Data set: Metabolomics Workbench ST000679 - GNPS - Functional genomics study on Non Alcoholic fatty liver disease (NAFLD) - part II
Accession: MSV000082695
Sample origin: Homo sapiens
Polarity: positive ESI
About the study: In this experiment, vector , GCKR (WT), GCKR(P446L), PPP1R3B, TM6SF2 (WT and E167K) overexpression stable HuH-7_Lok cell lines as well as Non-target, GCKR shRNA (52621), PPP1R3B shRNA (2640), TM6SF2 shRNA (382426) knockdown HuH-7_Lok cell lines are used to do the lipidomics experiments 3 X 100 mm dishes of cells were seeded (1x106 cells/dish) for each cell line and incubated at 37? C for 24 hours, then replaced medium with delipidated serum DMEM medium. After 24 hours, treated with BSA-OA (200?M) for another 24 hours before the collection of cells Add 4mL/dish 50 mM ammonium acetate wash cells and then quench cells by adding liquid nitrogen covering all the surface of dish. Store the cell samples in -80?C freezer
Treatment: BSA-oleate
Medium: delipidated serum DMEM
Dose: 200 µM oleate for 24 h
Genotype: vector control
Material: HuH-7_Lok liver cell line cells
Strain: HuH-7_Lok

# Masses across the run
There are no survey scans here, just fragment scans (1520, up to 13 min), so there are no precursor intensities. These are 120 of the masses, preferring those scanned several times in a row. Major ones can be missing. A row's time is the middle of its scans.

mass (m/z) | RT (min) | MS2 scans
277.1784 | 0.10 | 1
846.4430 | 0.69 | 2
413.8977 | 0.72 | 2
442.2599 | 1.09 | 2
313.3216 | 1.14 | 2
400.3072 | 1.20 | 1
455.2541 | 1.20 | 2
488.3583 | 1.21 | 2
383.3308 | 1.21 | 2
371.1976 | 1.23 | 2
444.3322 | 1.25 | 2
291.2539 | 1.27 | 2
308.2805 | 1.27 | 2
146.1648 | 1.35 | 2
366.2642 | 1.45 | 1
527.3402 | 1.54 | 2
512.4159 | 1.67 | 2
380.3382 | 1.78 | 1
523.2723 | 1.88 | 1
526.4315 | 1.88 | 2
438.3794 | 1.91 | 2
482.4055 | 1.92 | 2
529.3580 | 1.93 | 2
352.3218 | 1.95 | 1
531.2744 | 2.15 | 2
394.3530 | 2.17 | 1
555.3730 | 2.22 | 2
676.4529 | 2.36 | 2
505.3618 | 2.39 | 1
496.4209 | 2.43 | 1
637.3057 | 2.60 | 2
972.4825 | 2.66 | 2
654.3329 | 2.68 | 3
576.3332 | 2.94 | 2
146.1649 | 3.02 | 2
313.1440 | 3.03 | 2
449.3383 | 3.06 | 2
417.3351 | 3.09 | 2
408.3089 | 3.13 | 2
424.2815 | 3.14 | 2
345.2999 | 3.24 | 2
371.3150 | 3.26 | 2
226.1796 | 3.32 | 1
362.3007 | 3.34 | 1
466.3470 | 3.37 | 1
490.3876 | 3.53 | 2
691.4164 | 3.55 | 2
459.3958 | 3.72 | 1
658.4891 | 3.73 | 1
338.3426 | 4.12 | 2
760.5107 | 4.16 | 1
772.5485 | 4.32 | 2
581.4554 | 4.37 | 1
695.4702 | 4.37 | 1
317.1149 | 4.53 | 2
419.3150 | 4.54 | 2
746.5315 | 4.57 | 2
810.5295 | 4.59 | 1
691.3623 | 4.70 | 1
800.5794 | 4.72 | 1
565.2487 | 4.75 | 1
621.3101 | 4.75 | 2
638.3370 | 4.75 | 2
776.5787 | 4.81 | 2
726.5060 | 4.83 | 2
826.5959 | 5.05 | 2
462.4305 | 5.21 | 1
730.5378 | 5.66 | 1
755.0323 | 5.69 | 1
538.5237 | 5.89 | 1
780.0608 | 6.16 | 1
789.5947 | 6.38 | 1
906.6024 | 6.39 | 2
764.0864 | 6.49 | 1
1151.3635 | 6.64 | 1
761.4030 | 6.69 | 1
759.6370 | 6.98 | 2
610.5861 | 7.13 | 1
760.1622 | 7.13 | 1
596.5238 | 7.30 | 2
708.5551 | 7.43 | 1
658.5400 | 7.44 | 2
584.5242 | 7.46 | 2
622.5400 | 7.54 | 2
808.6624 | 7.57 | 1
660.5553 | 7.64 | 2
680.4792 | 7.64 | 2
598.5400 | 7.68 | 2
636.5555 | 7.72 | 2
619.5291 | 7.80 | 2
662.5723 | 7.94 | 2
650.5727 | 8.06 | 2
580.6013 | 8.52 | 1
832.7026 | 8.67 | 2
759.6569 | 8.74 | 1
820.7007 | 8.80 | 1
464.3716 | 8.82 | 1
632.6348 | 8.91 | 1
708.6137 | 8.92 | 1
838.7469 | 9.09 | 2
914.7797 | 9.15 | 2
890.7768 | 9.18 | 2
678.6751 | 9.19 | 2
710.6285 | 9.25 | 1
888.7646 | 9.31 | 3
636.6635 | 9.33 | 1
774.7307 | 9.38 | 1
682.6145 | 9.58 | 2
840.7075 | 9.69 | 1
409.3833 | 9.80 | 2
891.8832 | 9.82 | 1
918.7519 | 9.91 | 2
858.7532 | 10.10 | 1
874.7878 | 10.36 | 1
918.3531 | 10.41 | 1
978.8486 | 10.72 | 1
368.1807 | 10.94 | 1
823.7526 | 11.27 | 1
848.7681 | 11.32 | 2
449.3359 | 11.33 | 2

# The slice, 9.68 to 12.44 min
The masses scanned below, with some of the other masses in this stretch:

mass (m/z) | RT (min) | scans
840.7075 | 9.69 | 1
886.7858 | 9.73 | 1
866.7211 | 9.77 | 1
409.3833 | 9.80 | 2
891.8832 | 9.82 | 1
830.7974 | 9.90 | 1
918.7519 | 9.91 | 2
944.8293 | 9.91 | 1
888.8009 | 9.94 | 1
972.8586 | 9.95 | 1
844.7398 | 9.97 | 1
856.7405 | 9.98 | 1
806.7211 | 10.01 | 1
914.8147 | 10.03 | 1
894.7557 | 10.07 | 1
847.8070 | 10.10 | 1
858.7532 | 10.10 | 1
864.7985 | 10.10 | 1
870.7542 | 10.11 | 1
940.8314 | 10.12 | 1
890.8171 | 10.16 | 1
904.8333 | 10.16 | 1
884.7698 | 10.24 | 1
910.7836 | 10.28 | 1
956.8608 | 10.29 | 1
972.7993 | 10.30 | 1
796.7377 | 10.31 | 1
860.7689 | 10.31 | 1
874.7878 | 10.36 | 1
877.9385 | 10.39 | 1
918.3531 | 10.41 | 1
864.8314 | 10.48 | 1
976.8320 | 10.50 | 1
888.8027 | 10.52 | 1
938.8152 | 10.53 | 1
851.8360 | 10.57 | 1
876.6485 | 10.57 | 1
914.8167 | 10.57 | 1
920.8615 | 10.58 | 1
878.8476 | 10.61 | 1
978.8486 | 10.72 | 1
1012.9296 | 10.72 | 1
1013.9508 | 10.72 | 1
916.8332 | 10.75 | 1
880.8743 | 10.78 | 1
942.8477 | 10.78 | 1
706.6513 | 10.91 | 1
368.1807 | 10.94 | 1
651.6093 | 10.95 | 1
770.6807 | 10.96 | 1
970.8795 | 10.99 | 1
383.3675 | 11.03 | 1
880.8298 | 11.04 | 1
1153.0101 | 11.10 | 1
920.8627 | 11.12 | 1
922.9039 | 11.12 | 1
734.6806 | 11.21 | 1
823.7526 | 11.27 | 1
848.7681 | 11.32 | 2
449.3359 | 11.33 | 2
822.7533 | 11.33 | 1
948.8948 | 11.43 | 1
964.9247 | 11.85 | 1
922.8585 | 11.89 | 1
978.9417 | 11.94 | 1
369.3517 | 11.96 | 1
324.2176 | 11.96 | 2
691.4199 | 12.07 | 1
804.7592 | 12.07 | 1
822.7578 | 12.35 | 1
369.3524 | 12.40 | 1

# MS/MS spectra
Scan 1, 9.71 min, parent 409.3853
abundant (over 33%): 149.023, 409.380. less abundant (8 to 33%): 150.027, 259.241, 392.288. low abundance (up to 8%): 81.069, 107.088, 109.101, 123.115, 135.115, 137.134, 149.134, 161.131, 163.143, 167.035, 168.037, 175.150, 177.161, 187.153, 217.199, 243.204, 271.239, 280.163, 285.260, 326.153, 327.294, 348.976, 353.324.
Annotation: Precursor loses C4H8 to 353.324. Low-mass fragments fit 109.101 C8H13+, 81.069 C6H9+.

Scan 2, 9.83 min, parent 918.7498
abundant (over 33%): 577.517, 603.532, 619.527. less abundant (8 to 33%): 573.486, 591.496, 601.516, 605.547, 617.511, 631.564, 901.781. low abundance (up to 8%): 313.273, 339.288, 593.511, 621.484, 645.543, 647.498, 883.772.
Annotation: C59H100NO6+; most likely C59H96O6 as [M+NH4]+. No structure assigned. Class: Glycerolipids.
Assigned peaks: 573.486 C37H65O4+ | 577.517 C37H69O4+ | 591.496 C37H67O5+ | 593.511 C37H69O5+ | 601.516 C39H69O4+ | 603.532 C39H71O4+ | 605.547 C39H73O4+ | 617.511 C39H69O5+ | 619.527 C39H71O5+ | 631.564 C41H75O4+ | 645.543 C41H73O5+

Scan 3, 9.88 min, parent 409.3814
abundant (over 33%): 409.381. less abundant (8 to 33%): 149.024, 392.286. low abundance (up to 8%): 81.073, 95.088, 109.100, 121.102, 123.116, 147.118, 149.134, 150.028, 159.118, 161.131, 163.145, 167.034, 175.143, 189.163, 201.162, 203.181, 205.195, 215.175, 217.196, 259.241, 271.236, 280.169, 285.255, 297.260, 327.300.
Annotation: Best ion formula, uncertain: C30H49+. This spectrum alone may not be enough to confirm it.

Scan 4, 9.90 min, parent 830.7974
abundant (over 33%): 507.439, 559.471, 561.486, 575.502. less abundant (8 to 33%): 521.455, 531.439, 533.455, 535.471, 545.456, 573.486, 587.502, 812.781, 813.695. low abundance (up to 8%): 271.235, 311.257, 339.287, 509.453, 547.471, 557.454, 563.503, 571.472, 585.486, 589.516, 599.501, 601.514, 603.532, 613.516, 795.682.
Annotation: C54H104NO4+; most likely C54H103NO4 as [M+H]+. No structure assigned. A better scan would help confirm this.
Assigned peaks: 311.257 C19H35O3+ | 507.439 C32H59O4+ | 521.455 C33H61O4+ | 533.455 C34H61O4+ | 535.471 C34H63O4+ | 547.471 C35H63O4+ | 561.486 C36H65O4+ | 563.503 C36H67O4+ | 575.502 C37H67O4+ | 589.516 C38H69O4+ | 812.781 C54H102NO3+
Possible structures for C54H103NO4 [M+H]+ (probability): CCCCCCCCC=CCCCCCCCC(=O)OCC(NC(=O)CCCCCCCCCCCCCCCCC)C(O)C=CCCCCCCCCCCCCC (in silico) (0.11) | other (0.89)

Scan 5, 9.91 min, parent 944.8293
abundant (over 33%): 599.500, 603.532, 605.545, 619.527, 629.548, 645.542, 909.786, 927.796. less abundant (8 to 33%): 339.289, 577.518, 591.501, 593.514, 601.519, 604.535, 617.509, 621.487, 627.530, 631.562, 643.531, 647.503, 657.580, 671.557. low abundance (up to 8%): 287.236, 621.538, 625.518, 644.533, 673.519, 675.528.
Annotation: C59H110NO7+; most likely C59H106O7 as [M+NH4]+. No structure assigned. Class: Glycerolipids.
Assigned peaks: 287.236 C20H31O+ | 339.289 C21H39O3+ | 577.518 C37H69O4+ | 591.501 C37H67O5+ | 593.514 C37H69O5+ | 599.500 C39H67O4+ | 601.519 C39H69O4+ | 603.532 C39H71O4+ | 619.527 C39H71O5+ | 629.548 C41H73O4+ | 631.562 C41H75O4+ | 643.531 C41H71O5+ | 645.542 C41H73O5+ | 657.580 C43H77O4+ | 671.557 C43H75O5+ | 909.786 C59H105O6+ | 927.796 C59H107O7+

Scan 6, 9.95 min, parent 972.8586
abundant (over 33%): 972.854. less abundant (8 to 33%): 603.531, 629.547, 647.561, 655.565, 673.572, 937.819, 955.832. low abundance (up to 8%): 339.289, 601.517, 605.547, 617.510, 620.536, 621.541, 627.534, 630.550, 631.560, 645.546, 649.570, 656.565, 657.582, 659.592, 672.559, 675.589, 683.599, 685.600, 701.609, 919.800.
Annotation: Best ion formula, uncertain: C61H114NO7+.
Assigned peaks: 339.289 C21H39O3+ | 601.517 C39H69O4+ | 603.531 C39H71O4+ | 605.547 C39H73O4+ | 627.534 C41H71O4+ | 629.547 C41H73O4+ | 645.546 C41H73O5+ | 647.561 C41H75O5+ | 655.565 C43H75O4+ | 656.565 C42H74NO4+ | 657.582 C43H77O4+ | 672.559 C42H74NO5+ | 675.589 C43H79O5+ | 683.599 C45H79O4+ | 701.609 C45H81O5+ | 937.819 C61H109O6+ | 955.832 C61H111O7+ | 972.854 C61H114NO7+ (precursor)

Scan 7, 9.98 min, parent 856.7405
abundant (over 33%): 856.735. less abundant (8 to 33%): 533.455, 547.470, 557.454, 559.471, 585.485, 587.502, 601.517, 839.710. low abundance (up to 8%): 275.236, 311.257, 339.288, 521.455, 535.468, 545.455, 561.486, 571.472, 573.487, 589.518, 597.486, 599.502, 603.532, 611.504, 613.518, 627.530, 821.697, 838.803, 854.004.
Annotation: Lipid: TG 51:5 (C54H94O6, [M+NH4]+). Only the total of carbons and double bonds is known.
Assigned peaks: 275.236 C19H31O+ | 311.257 C19H35O3+ | 339.288 C21H39O3+ | 521.455 C33H61O4+ | 533.455 C34H61O4+ | 545.455 C35H61O4+ | 547.470 C35H63O4+ | 557.454 C36H61O4+ | 559.471 C36H63O4+ | 561.486 C36H65O4+ | 571.472 C37H63O4+ | 573.487 C37H65O4+ | 585.485 C38H65O4+ | 587.502 C38H67O4+ | 589.518 C38H69O4+ | 597.486 C39H65O4+ | 599.502 C39H67O4+ | 601.517 C39H69O4+ | 603.532 C39H71O4+ | 611.504 C40H67O4+ | 613.518 C40H69O4+ | 821.697 C54H93O5+ | 839.710 C54H95O6+ | 856.735 C54H98NO6+ (precursor)

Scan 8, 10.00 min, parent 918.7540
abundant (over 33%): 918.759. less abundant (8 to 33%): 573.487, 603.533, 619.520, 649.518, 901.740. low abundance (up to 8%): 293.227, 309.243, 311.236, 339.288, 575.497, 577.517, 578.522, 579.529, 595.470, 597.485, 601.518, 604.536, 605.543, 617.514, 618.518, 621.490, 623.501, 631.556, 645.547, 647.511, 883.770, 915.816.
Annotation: Ion formula C59H100NO6+; adduct and structure open. Class: Glycerolipids.
Assigned peaks: 311.236 C22H31O+ | 339.288 C21H39O3+ | 573.487 C37H65O4+ | 577.517 C37H69O4+ | 595.470 C39H63O4+ | 601.518 C39H69O4+ | 603.533 C39H71O4+ | 617.514 C39H69O5+ | 619.520 C38H69NO5+• | 621.490 C41H65O4+ | 623.501 C41H67O4+ | 645.547 C41H73O5+ | 649.518 C43H69O4+ | 918.759 C59H100NO6+ (precursor)

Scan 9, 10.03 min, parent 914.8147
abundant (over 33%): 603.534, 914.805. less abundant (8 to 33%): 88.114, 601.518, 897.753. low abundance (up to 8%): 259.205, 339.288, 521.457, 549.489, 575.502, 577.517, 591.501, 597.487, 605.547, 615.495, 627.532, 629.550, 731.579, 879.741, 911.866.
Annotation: Ion formula C58H108NO6+; adduct and structure open. Class: Glycerolipids.
Assigned peaks: 339.288 C21H39O3+ | 575.502 C37H67O4+ | 601.518 C39H69O4+ | 603.534 C39H71O4+ | 615.495 C39H67O5+ | 627.532 C41H71O4+ | 629.550 C41H73O4+

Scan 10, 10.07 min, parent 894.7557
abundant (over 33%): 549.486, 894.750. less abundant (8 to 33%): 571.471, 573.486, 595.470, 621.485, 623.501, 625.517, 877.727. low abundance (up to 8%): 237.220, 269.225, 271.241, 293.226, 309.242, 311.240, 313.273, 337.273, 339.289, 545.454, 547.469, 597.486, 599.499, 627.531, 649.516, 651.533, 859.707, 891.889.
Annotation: Level 3: TG 54:7 | C57H96O6 | [M+NH4]+.
Assigned peaks: 293.226 C22H29+ | 313.273 C19H37O3+ | 339.289 C21H39O3+ | 545.454 C35H61O4+ | 547.469 C35H63O4+ | 549.486 C35H65O4+ | 571.471 C37H63O4+ | 573.486 C37H65O4+ | 595.470 C39H63O4+ | 597.486 C39H65O4+ | 599.499 C39H67O4+ | 621.485 C41H65O4+ | 623.501 C41H67O4+ | 625.517 C41H69O4+ | 627.531 C41H71O4+ | 649.516 C43H69O4+ | 877.727 C57H97O6+ | 894.750 C57H100NO6+ (precursor)

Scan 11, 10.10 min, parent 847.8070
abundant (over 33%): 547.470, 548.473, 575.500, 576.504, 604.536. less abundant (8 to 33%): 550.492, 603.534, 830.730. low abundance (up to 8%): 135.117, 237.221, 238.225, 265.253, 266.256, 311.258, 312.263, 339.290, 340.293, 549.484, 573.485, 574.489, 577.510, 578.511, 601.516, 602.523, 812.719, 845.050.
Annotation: Best ion formula, uncertain: C55H107O5+. A better scan would help confirm this. Much of the strong signal is not assigned to this ion.

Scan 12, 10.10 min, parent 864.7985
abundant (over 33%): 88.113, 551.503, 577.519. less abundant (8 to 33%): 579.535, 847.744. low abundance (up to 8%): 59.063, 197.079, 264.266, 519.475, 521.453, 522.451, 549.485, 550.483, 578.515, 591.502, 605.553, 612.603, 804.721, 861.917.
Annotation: Ion formula C54H106NO6+; adduct and structure open. Class: Glycerolipids.
Assigned peaks: 549.485 C35H65O4+ | 551.503 C35H67O4+ | 577.519 C37H69O4+ | 579.535 C37H71O4+

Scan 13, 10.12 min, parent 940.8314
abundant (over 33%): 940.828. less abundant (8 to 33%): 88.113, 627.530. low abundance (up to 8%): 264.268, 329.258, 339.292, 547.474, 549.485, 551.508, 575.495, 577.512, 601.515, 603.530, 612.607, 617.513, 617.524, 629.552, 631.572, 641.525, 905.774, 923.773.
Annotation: Ion formula C60H110NO6+; adduct and structure open.
Assigned peaks: 264.268 C18H34N+ | 547.474 C35H63O4+ | 549.485 C35H65O4+ | 551.508 C38H65NO+• | 612.607 C42H78NO+ | 617.513 C39H69O5+ | 629.552 C41H73O4+ | 940.828 C60H110NO6+ (precursor)

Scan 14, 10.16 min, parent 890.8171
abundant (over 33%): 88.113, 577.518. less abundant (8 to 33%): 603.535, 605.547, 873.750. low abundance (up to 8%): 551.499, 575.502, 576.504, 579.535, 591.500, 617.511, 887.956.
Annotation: Ion formula C56H108NO6+; adduct and structure open. Class: Glycerolipids.
Assigned peaks: 575.502 C37H67O4+ | 577.518 C37H69O4+ | 579.535 C37H71O4+ | 591.500 C37H67O5+ | 603.535 C39H71O4+ | 605.547 C39H73O4+

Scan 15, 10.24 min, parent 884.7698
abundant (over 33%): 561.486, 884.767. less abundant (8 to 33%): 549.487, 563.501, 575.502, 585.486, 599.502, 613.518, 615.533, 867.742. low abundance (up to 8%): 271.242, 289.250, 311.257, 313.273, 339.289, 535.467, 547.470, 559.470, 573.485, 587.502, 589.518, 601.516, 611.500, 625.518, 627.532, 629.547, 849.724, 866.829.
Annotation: Lipid: TG 53:5 (C56H98O6, [M+NH4]+).
Assigned peaks: 271.242 C20H31+ | 311.257 C19H35O3+ | 313.273 C19H37O3+ | 339.289 C21H39O3+ | 547.470 C35H63O4+ | 549.487 C35H65O4+ | 559.470 C36H63O4+ | 561.486 C36H65O4+ | 563.501 C36H67O4+ | 573.485 C37H65O4+ | 575.502 C37H67O4+ | 585.486 C38H65O4+ | 587.502 C38H67O4+ | 589.518 C38H69O4+ | 599.502 C39H67O4+ | 601.516 C39H69O4+ | 611.500 C40H67O4+ | 613.518 C40H69O4+ | 615.533 C40H71O4+ | 625.518 C41H69O4+ | 627.532 C41H71O4+ | 629.547 C41H73O4+ | 867.742 C56H99O6+ | 884.767 C56H102NO6+ (precursor)

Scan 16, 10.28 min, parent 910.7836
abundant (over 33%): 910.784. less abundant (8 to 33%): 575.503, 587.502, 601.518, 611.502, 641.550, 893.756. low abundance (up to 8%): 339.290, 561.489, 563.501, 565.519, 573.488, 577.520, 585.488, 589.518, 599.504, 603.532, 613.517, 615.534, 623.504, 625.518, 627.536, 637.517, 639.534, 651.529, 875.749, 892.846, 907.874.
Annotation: [M+NH4]+ of TG 55:6, C58H100O6 (rule-based lipid annotation).
Assigned peaks: 339.290 C21H39O3+ | 561.489 C36H65O4+ | 563.501 C36H67O4+ | 565.519 C36H69O4+ | 573.488 C37H65O4+ | 575.503 C37H67O4+ | 577.520 C37H69O4+ | 585.488 C38H65O4+ | 587.502 C38H67O4+ | 589.518 C38H69O4+ | 599.504 C39H67O4+ | 601.518 C39H69O4+ | 603.532 C39H71O4+ | 611.502 C40H67O4+ | 613.517 C40H69O4+ | 615.534 C40H71O4+ | 623.504 C41H67O4+ | 625.518 C41H69O4+ | 627.536 C41H71O4+ | 637.517 C42H69O4+ | 639.534 C42H71O4+ | 641.550 C42H73O4+ | 875.749 C58H99O5+ | 893.756 C58H101O6+ | 910.784 C58H104NO6+ (precursor)

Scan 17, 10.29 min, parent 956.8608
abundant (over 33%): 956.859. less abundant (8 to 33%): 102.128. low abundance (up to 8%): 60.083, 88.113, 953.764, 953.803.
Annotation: Low-mass fragments fit 102.128 C6H16N+, 88.113 C5H14N+.

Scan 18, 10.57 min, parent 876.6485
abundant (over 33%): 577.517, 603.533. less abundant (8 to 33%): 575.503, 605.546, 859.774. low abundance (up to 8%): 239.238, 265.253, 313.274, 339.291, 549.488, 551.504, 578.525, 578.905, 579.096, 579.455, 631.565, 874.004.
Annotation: Best ion formula, uncertain: C51H91NO8P+. This spectrum alone may not be enough to confirm it.
Assigned peaks: 265.253 C18H33O+ | 549.488 C35H65O4+ | 551.504 C35H67O4+ | 575.503 C37H67O4+ | 577.517 C37H69O4+ | 603.533 C39H71O4+ | 605.546 C39H73O4+

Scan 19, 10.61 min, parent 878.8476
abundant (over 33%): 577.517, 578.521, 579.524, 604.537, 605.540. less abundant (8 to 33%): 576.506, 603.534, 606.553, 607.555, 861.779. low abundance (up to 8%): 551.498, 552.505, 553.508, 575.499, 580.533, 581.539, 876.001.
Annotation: Best ion formula, uncertain: C56H112NO5+. Much of the strong signal is not assigned to this ion.

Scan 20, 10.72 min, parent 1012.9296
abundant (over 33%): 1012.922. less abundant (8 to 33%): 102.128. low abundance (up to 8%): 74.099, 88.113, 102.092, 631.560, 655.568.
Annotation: Best ion formula, uncertain: C65H122NO6+. Class: Glycerolipids. A better scan would help confirm this.
Assigned peaks: 655.568 C43H75O4+ | 1012.922 C65H122NO6+ (precursor)

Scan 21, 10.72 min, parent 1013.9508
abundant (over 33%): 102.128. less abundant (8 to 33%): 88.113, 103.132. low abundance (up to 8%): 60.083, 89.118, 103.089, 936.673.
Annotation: Low-mass fragments fit 102.128 C6H16N+, 88.113 C5H14N+.

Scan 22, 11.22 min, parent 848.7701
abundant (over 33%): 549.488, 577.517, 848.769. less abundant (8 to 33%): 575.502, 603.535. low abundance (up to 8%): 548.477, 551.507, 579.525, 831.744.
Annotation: Level 3: TG 50:2 | C53H98O6 | [M+NH4]+.
Assigned peaks: 549.488 C35H65O4+ | 575.502 C37H67O4+ | 577.517 C37H69O4+ | 603.535 C39H71O4+ | 831.744 C53H99O6+ | 848.769 C53H102NO6+ (precursor)

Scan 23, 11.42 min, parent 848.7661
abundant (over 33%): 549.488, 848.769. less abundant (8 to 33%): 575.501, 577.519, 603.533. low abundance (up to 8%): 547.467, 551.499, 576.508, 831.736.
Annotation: triacylglycerol; TG 50:2; C53H98O6; [M+NH4]+.
Assigned peaks: 549.488 C35H65O4+ | 575.501 C37H67O4+ | 577.519 C37H69O4+ | 603.533 C39H71O4+ | 848.769 C53H102NO6+ (precursor)

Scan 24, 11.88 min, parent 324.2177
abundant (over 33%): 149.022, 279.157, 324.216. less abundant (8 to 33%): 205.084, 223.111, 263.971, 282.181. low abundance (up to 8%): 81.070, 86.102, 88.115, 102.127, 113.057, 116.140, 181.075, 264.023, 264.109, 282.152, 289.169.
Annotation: Ion formula C18H30NO4+; adduct and structure open. A better scan would help confirm this.

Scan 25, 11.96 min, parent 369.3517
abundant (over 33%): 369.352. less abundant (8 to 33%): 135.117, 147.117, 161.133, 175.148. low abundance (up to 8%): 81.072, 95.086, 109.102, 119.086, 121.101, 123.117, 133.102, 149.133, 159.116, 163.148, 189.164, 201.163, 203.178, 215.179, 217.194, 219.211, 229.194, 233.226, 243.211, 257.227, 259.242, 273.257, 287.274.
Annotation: Ion formula C27H45+; adduct and structure open. Class: Steroids and steroid derivatives.
Assigned peaks: 95.086 C7H11+ | 119.086 C9H11+ | 121.101 C9H13+ | 123.117 C9H15+ | 133.102 C10H13+ | 135.117 C10H15+ | 147.117 C11H15+ | 149.133 C11H17+ | 159.116 C12H15+ | 161.133 C12H17+ | 163.148 C12H19+ | 175.148 C13H19+ | 189.164 C14H21+ | 201.163 C15H21+ | 203.178 C15H23+ | 215.179 C16H23+ | 217.194 C16H25+ | 219.211 C16H27+ | 229.194 C17H25+ | 233.226 C17H29+ | 243.211 C18H27+ | 257.227 C19H29+ | 259.242 C19H31+ | 273.257 C20H33+ | 287.274 C21H35+ | 369.352 C27H45+ (precursor)

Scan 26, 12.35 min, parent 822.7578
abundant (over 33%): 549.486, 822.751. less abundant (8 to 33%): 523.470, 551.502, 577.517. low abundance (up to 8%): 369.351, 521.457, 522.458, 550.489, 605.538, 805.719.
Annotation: Level 3: TG 48:1 | C51H96O6 | [M+NH4]+.
Assigned peaks: 369.351 C27H45+ | 521.457 C33H61O4+ | 523.470 C33H63O4+ | 549.486 C35H65O4+ | 551.502 C35H67O4+ | 577.517 C37H69O4+ | 822.751 C51H100NO6+ (precursor)

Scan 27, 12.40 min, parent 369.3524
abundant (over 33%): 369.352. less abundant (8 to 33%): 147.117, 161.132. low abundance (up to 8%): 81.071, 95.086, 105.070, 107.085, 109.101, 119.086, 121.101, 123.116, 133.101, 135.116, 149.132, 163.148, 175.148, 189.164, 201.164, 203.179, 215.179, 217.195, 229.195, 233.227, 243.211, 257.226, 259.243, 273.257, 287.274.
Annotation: Ion formula C27H45+; adduct and structure open. Class: Steroids and steroid derivatives.
Assigned peaks: 81.071 C6H9+ | 95.086 C7H11+ | 105.070 C8H9+ | 107.085 C8H11+ | 109.101 C8H13+ | 119.086 C9H11+ | 121.101 C9H13+ | 123.116 C9H15+ | 133.101 C10H13+ | 135.116 C10H15+ | 147.117 C11H15+ | 149.132 C11H17+ | 161.132 C12H17+ | 163.148 C12H19+ | 175.148 C13H19+ | 189.164 C14H21+ | 201.164 C15H21+ | 203.179 C15H23+ | 215.179 C16H23+ | 217.195 C16H25+ | 229.195 C17H25+ | 233.227 C17H29+ | 243.211 C18H27+ | 257.226 C19H29+ | 259.243 C19H31+ | 273.257 C20H33+ | 287.274 C21H35+ | 369.352 C27H45+ (precursor)

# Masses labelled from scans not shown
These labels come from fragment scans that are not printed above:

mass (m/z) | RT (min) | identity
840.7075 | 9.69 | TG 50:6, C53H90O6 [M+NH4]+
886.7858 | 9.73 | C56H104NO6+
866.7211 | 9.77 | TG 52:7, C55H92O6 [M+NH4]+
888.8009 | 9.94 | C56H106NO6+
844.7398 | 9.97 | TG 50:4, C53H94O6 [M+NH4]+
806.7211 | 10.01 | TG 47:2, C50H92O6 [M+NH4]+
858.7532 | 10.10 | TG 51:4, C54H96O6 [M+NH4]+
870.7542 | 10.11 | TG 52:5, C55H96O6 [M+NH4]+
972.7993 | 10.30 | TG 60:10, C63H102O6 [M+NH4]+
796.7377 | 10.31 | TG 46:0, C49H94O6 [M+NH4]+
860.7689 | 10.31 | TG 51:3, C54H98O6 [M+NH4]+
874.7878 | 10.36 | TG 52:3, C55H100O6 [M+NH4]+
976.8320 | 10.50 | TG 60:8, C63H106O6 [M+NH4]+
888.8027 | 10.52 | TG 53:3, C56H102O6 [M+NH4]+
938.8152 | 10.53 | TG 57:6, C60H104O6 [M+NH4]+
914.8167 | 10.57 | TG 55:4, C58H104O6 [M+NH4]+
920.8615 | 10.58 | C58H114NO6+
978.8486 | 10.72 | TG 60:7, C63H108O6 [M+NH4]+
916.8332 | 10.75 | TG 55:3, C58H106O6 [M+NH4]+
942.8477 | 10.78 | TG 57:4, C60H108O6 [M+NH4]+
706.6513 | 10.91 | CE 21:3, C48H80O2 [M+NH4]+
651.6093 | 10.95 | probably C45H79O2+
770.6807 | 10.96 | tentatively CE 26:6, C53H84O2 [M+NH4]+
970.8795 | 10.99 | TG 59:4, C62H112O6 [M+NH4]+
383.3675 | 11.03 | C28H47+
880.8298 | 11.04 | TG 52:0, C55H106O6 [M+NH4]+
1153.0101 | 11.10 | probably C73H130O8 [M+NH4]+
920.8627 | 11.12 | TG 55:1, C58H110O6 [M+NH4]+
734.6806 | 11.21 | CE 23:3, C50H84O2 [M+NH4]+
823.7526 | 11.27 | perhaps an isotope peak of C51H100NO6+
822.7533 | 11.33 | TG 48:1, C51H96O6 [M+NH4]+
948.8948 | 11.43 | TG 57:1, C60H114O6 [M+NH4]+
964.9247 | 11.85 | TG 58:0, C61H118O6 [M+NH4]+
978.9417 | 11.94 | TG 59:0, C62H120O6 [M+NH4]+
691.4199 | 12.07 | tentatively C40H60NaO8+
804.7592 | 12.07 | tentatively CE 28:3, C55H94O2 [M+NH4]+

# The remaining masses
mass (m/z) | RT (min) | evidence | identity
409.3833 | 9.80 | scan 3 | tentatively C30H49+
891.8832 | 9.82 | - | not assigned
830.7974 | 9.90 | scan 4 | probably C54H103NO4 [M+H]+
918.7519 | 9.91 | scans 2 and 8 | probably C59H96O6 [M+NH4]+
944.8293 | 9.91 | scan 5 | probably C59H106O7 [M+NH4]+
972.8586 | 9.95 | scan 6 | tentatively C61H114NO7+
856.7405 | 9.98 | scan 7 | TG 51:5, C54H94O6 [M+NH4]+
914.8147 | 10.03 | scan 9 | C58H108NO6+
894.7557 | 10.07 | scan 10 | TG 54:7, C57H96O6 [M+NH4]+
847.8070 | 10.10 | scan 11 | tentatively C55H107O5+ (the spectrum may be mixed)
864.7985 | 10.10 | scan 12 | C54H106NO6+
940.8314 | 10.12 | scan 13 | C60H110NO6+
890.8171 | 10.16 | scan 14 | C56H108NO6+
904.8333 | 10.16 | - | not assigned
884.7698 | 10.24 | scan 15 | TG 53:5, C56H98O6 [M+NH4]+
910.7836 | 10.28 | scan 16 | TG 55:6, C58H100O6 [M+NH4]+
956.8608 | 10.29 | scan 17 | not assigned
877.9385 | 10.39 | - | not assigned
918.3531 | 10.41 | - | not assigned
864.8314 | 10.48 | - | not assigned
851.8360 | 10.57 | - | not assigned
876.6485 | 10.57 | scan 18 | tentatively C51H91NO8P+
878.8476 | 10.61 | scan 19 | tentatively C56H112NO5+ (the spectrum may be mixed)
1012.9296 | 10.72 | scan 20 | tentatively C65H122NO6+
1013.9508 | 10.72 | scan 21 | not assigned
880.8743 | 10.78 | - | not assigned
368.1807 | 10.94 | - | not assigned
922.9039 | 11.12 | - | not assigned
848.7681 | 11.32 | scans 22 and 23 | TG 50:2, C53H98O6 [M+NH4]+
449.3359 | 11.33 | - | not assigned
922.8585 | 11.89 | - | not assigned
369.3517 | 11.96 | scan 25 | C27H45+
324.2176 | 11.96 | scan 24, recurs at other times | probably C18H30NO4+ (perhaps background, or a peak's tail)
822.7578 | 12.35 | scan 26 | TG 48:1, C51H96O6 [M+NH4]+
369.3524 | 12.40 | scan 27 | C27H45+